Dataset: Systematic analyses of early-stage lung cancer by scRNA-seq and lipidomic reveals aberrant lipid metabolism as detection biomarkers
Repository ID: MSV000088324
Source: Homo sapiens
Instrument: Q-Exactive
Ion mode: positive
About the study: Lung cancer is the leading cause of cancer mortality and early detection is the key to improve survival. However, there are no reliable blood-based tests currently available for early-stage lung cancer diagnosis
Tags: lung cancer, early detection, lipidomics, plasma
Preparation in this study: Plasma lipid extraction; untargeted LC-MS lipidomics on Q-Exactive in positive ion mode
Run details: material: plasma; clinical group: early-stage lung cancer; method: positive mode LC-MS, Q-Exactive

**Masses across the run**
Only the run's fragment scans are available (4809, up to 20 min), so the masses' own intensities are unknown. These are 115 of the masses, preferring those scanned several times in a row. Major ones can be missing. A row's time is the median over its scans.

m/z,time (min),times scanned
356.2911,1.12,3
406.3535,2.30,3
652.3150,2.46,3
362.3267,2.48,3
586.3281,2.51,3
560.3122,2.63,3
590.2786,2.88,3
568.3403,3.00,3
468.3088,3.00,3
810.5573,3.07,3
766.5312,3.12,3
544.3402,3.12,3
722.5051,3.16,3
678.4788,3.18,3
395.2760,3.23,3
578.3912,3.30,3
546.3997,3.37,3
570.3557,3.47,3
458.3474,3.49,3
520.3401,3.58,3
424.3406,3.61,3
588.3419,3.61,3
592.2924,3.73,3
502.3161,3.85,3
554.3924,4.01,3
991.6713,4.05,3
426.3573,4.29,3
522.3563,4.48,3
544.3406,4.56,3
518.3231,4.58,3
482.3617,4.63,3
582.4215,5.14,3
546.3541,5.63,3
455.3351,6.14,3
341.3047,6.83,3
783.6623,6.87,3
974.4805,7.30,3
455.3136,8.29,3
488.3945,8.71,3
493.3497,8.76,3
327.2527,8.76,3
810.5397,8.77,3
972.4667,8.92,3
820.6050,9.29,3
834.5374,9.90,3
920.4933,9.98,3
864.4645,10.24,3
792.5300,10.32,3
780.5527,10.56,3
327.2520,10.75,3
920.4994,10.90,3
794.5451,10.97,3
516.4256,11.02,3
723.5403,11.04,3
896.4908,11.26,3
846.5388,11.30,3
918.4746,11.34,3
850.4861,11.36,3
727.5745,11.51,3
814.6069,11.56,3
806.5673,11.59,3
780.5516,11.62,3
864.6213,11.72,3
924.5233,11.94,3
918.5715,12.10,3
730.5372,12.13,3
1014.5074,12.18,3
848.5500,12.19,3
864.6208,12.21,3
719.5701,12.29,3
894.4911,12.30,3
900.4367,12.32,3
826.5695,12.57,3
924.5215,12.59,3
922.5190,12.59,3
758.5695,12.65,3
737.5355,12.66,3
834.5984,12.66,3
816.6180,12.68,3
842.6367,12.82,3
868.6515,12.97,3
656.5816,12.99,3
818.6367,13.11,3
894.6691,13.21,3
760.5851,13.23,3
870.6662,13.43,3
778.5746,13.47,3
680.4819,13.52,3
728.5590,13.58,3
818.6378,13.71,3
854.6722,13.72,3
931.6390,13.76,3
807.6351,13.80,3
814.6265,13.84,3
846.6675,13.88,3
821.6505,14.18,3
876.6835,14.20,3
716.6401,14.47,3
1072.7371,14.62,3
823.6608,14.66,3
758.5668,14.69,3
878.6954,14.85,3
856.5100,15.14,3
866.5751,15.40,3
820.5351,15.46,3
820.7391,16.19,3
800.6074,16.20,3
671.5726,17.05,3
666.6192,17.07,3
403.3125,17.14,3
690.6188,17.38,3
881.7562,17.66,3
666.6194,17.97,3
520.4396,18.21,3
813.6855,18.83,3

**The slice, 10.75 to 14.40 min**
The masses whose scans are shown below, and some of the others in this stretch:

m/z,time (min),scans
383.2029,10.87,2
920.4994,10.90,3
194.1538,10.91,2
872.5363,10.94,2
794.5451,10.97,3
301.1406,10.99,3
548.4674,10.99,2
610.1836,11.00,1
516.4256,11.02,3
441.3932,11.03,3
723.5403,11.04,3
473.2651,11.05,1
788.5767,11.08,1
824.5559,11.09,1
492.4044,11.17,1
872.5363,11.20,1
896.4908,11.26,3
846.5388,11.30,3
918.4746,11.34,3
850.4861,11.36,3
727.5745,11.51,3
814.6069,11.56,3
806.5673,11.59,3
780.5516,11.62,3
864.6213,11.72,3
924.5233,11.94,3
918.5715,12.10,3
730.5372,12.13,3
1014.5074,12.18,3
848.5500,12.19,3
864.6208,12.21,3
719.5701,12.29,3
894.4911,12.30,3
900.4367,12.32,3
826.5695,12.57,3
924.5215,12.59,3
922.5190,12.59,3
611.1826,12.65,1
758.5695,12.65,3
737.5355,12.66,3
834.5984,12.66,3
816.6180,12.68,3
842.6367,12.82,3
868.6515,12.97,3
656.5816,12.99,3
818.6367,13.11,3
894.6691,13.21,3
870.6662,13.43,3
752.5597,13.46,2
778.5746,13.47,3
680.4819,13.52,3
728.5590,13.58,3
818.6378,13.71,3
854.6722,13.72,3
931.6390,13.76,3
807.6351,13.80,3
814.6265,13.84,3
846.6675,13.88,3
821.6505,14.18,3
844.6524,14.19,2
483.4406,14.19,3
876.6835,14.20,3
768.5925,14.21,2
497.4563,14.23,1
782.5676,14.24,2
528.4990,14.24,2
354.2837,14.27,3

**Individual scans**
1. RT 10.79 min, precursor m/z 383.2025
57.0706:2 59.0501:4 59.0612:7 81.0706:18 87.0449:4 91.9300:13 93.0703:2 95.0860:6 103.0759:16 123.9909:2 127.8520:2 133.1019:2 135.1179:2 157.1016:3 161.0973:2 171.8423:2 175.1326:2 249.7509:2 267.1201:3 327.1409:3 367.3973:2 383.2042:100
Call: [M+Na]+ of C18H32O7; best candidate, uncertain: Tributyl citrate, CCCCOC(=O)CC(O)(CC(=O)OCCCC)C(=O)OCCCC. This ion alone may not settle the call.
Annotated peaks:
57.0706 C4H9+
59.0501 C3H7O+
81.0706 C6H9+
87.0449 C4H7O2+
93.0703 C7H9+
95.0860 C7H11+
103.0759 C5H11O2+
133.1019 C10H13+
135.1179 C10H15+
157.1016 C12H13+
161.0973 C11H13O+
175.1326 C9H19O3+
267.1201 C12H20NaO5+
327.1409 C14H24NaO7+ loss of C4H8
383.2042 C18H32NaO7+ (precursor)

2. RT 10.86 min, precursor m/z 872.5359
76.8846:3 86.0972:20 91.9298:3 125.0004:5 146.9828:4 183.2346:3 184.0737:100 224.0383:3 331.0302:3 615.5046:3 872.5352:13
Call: Ion formula probably C47H80NNaO10P+. This ion alone may not settle the call.
Annotated peaks:
86.0972 C5H12N+
872.5352 C47H80NNaO10P+ (precursor)

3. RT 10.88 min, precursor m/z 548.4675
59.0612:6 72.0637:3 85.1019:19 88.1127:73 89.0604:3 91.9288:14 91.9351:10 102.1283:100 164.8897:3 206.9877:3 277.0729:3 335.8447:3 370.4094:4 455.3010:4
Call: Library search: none. Ranked ion formulas (unconfirmed): C34H62NO4+ 0.57. Small ions: 102.1283 C6H16N+, 88.1127 C5H14N+, 85.1019 C6H13+.

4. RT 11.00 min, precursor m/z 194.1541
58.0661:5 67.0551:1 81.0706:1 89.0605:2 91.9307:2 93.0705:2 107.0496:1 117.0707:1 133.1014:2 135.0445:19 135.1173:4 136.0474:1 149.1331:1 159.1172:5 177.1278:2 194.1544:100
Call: C12H20NO+; most likely C12H19NO as [M+H]+. No structure assigned.

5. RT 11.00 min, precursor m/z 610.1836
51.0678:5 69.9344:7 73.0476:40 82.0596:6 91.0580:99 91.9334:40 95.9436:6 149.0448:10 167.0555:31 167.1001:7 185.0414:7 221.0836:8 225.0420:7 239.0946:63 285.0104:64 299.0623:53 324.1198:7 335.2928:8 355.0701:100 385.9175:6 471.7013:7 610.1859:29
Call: Likely siloxane background ion.

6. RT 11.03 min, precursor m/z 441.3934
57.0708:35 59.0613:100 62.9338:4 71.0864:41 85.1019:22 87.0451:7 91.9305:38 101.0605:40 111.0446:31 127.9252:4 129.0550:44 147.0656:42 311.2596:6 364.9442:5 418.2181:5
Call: C27H53O4+; most likely C27H52O4 as [M+H]+. No structure assigned.
Annotated peaks:
57.0708 C4H9+
71.0864 C5H11+
85.1019 C6H13+
87.0451 C4H7O2+
101.0605 C5H9O2+
111.0446 C6H7O2+
129.0550 C6H9O3+
147.0656 C6H11O4+
311.2596 C19H35O3+
Possible structures for C27H52O4 [M+H]+ (probability):
CCCCCCCCCCCCCOC(=O)CCCCC(=O)OCCCCCCCC (in silico) 14%
not listed 86%

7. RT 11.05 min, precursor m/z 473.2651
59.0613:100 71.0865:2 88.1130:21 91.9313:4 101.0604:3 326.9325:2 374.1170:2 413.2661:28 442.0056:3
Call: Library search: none. Ranked ion formulas (unconfirmed): C26H37N2O6+ 0.14. Small ions: 88.1130 C5H14N+, 59.0613 C2H7N2+.

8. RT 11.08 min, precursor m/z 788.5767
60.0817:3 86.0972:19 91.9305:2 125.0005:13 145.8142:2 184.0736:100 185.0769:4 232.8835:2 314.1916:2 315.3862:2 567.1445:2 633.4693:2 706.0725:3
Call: Ion formula probably C43H83NO9P+.
Annotated peaks:
86.0972 C5H12N+
125.0005 C2H6O4P+
184.0736 C5H15NO4P+

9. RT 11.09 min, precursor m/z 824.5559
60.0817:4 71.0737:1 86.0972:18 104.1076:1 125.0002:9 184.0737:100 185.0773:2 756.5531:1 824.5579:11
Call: Likely the lipid PC 36:2 (C44H84NO8P, [M+K]+). This ion alone may not settle the call.
Annotated peaks:
86.0972 C5H12N+
824.5579 C44H84KNO8P+ (precursor)

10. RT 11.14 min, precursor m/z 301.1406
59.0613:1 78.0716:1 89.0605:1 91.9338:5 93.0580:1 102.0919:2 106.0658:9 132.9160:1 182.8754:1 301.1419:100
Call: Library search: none. No formula scored well. Small ions: 106.0658 C7H8N+, 89.0605 C4H9O2+, 59.0613 C2H7N2+.

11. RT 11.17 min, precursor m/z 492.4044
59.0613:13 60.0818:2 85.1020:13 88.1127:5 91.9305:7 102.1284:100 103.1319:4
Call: Ion formula probably C30H54NO4+.
Annotated peaks:
85.1020 C6H13+
88.1127 C5H14N+
102.1284 C6H16N+

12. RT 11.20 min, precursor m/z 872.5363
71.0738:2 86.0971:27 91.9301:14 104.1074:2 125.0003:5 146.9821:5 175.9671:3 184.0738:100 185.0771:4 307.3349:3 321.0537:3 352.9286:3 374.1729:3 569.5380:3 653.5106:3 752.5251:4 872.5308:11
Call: Ion formula probably C47H80NNaO10P+. This ion alone may not settle the call.
Annotated peaks:
86.0971 C5H12N+
146.9821 C2H5NaO4P+

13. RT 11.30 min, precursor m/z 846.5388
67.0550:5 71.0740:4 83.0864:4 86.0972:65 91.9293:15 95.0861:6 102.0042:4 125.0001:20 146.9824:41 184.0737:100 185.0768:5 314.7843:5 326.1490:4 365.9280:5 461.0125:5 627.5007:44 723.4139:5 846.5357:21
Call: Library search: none. No formula scored well. Small ions: 95.0861 C7H11+, 86.0972 C5H12N+, 67.0550 C5H7+.

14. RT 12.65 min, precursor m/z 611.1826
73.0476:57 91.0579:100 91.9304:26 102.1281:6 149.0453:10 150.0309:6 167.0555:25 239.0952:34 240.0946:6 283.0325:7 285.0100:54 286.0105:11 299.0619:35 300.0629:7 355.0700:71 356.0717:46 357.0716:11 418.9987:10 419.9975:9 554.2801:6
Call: Likely siloxane background ion.

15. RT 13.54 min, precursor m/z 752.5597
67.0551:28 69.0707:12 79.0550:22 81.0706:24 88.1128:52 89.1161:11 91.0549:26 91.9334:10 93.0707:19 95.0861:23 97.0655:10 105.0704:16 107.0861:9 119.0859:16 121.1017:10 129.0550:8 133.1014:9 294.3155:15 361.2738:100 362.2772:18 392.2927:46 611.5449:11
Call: Tentatively the lipid PE O-38:5 (C43H78NO7P, [M+H]+).
Annotated peaks:
67.0551 C5H7+
69.0707 C5H9+
79.0550 C6H7+
81.0706 C6H9+
88.1128 C5H14N+
91.0549 C7H7+
93.0707 C7H9+
95.0861 C7H11+
97.0655 C6H9O+
105.0704 C8H9+
107.0861 C8H11+
119.0859 C9H11+
121.1017 C9H13+
129.0550 C6H9O3+
133.1014 C10H13+
294.3155 C20H40N+
361.2738 C23H37O3+
392.2927 C20H43NO4P+
611.5449 C41H71O3+

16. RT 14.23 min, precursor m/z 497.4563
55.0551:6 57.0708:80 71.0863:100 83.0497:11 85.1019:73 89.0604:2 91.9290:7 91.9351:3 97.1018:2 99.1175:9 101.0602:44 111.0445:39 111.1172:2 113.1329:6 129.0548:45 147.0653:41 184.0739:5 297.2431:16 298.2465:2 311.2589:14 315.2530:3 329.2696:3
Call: The ion is C31H61O4+. Likely class: Fatty Acyls.
Annotated peaks:
55.0551 C4H7+
57.0708 C4H9+
71.0863 C5H11+
83.0497 C5H7O+
85.1019 C6H13+
99.1175 C7H15+
101.0602 C5H9O2+
111.0445 C6H7O2+
113.1329 C8H17+
129.0548 C6H9O3+
147.0653 C6H11O4+
297.2431 C18H33O3+
311.2589 C19H35O3+

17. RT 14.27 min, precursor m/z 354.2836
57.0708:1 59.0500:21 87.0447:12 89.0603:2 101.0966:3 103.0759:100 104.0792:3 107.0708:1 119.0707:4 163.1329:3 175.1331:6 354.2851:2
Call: C17H40NO6+; most likely C17H36O6 as [M+NH4]+. No structure assigned.
Annotated peaks:
59.0500 C3H7O+
87.0447 C4H7O2+
103.0759 C5H11O2+
175.1331 C9H19O3+
354.2851 C17H40NO6+ (precursor)
Possible structures for C17H36O6 [M+NH4]+ (probability):
CCCCOCCOCCOCOCCOCCOCCCC 42%
not listed 58%

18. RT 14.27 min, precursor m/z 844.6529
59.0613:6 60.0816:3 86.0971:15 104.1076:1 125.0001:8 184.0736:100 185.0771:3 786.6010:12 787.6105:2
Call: The ion is C49H92NNaO6P+. This ion alone may not settle the call.
Annotated peaks:
86.0971 C5H12N+

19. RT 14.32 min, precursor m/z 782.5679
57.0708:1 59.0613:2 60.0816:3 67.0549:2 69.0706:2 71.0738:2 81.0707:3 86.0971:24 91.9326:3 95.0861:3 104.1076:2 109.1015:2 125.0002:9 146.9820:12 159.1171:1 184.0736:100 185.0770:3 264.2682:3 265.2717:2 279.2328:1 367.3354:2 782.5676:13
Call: The ion is C42H82NNaO8P+.
Annotated peaks:
86.0971 C5H12N+
146.9820 C2H5NaO4P+
782.5676 C42H82NNaO8P+ (precursor)

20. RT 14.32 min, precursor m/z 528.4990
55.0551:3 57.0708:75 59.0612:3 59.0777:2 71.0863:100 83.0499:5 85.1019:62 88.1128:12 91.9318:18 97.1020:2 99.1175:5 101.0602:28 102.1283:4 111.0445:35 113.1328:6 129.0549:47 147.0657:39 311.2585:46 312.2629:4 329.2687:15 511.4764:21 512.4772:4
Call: C32H66NO4+; most likely C32H62O4 as [M+NH4]+. No structure assigned. Likely class: Fatty Acyls.
Annotated peaks:
57.0708 C4H9+
71.0863 C5H11+
83.0499 C5H7O+
85.1019 C6H13+
99.1175 C7H15+
101.0602 C5H9O2+
111.0445 C6H7O2+
113.1328 C8H17+
129.0549 C6H9O3+
147.0657 C6H11O4+
329.2687 C19H37O4+
511.4764 C32H63O4+ loss of NH3
Possible structures for C32H62O4 [M+NH4]+ (probability):
bis(11-methyldodecyl) hexanedioate, CC(C)CCCCCCCCCCOC(=O)CCCCC(=O)OCCCCCCCCCCC(C)C 23%
ditridecyl hexanedioate, CCCCCCCCCCCCCOC(=O)CCCCC(=O)OCCCCCCCCCCCCC 6%
bis(3-butylnonyl) hexanedioate, CCCCCCC(CCCC)CCOC(=O)CCCCC(=O)OCCC(CCCC)CCCCCC 5%
not listed 66%

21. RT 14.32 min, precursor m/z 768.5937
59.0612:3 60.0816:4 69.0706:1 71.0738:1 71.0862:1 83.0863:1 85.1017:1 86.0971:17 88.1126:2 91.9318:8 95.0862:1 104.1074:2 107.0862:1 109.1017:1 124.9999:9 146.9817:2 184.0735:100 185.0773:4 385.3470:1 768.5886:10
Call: Lipid: PC O-36:4 (C44H82NO7P, [M+H]+).
Annotated peaks:
86.0971 C5H12N+
124.9999 C2H6O4P+
184.0735 C5H15NO4P+
768.5886 C44H83NO7P+ (precursor)

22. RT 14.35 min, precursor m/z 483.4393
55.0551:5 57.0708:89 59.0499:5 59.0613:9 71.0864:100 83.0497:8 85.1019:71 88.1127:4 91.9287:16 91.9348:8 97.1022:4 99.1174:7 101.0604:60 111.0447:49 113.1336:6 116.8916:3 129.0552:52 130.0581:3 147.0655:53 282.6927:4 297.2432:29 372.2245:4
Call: C30H59O4+; most likely C30H58O4 as [M+H]+. No structure assigned. Likely class: Fatty Acyls.
Annotated peaks:
55.0551 C4H7+
57.0708 C4H9+
59.0499 C3H7O+
71.0864 C5H11+
83.0497 C5H7O+
85.1019 C6H13+
97.1022 C7H13+
99.1174 C7H15+
101.0604 C5H9O2+
111.0447 C6H7O2+
113.1336 C8H17+
129.0552 C6H9O3+
147.0655 C6H11O4+
297.2432 C18H33O3+
Possible structures for C30H58O4 [M+H]+ (probability):
bis(10-methylundecyl) hexanedioate, CC(C)CCCCCCCCCOC(=O)CCCCC(=O)OCCCCCCCCCC(C)C 24%
didodecyl hexanedioate, CCCCCCCCCCCCOC(=O)CCCCC(=O)OCCCCCCCCCCCC 9%
bis(2-ethyldecyl) hexanedioate, CCCCCCCCC(CC)COC(=O)CCCCC(=O)OCC(CC)CCCCCCCC 5%
bis(2-butyloctyl) hexanedioate, CCCCCCC(CCCC)COC(=O)CCCCC(=O)OCC(CCCC)CCCCCC 4%
not listed 58%

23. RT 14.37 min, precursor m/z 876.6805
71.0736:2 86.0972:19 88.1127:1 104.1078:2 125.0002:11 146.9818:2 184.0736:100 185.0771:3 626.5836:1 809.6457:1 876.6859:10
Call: ether phosphatidylcholine; PC O-44:6; C52H94NO7P; [M+H]+. Only the total of carbons and double bonds is known.
Annotated peaks:
86.0972 C5H12N+
125.0002 C2H6O4P+
184.0736 C5H15NO4P+
876.6859 C52H95NO7P+ (precursor)

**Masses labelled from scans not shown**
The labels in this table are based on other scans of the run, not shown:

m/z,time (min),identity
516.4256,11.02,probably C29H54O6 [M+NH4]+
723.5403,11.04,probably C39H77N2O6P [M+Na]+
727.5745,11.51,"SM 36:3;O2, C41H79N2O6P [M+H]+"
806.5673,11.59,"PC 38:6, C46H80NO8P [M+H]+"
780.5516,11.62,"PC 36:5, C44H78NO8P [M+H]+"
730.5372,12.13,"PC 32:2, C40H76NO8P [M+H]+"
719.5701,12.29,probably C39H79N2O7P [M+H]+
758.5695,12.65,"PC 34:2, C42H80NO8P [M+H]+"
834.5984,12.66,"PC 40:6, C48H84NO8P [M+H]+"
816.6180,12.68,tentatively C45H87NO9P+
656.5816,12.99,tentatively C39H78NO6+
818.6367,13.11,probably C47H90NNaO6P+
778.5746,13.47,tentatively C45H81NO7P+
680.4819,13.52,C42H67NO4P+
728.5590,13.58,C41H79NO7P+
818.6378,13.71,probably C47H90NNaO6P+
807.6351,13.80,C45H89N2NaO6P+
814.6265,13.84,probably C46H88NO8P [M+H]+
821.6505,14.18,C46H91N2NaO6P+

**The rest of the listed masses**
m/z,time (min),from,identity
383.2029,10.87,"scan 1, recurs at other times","tentatively Tributyl citrate, C18H32O7 [M+Na]+, usually a lab contaminant (perhaps background, or a peak's tail)"
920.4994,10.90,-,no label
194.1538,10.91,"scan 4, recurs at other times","probably C12H19NO [M+H]+ (perhaps background, or a peak's tail)"
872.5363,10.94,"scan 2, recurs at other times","tentatively C47H80NNaO10P+ (perhaps background, or a peak's tail)"
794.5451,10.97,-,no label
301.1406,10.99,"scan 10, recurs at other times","no label (perhaps background, or a peak's tail)"
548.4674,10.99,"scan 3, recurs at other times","no label (perhaps background, or a peak's tail)"
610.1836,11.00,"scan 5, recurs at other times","probably a siloxane background ion (perhaps background, or a peak's tail)"
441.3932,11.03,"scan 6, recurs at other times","probably C27H52O4 [M+H]+ (perhaps background, or a peak's tail)"
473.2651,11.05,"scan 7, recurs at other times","no label (perhaps background, or a peak's tail)"
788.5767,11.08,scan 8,tentatively C43H83NO9P+
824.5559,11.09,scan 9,"likely PC 36:2, C44H84NO8P [M+K]+"
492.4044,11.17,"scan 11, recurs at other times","tentatively C30H54NO4+ (perhaps background, or a peak's tail)"
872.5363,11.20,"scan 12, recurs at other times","tentatively C47H80NNaO10P+ (perhaps background, or a peak's tail)"
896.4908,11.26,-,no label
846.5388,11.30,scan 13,no label
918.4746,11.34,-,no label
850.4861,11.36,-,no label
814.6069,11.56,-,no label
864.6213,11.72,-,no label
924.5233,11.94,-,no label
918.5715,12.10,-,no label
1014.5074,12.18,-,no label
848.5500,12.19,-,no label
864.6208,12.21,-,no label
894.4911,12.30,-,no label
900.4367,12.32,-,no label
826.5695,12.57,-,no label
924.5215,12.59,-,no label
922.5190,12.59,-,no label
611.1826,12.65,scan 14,probably a siloxane background ion
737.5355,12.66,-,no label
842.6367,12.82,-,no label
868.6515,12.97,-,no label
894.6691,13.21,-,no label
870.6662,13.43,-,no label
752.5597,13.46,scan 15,"tentatively PE O-38:5, C43H78NO7P [M+H]+"
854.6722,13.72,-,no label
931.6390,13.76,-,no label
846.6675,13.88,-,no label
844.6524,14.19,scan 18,probably C49H92NNaO6P+
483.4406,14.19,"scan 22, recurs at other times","probably C30H58O4 [M+H]+ (perhaps background, or a peak's tail)"
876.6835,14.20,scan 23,"PC O-44:6, C52H94NO7P [M+H]+"
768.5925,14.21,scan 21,"PC O-36:4, C44H82NO7P [M+H]+"
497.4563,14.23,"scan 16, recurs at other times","C31H61O4+ (perhaps background, or a peak's tail)"
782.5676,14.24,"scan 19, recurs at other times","C42H82NNaO8P+ (perhaps background, or a peak's tail)"
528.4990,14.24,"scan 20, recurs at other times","probably C32H62O4 [M+NH4]+ (perhaps background, or a peak's tail)"
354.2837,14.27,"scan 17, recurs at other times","probably C17H36O6 [M+NH4]+ (perhaps background, or a peak's tail)"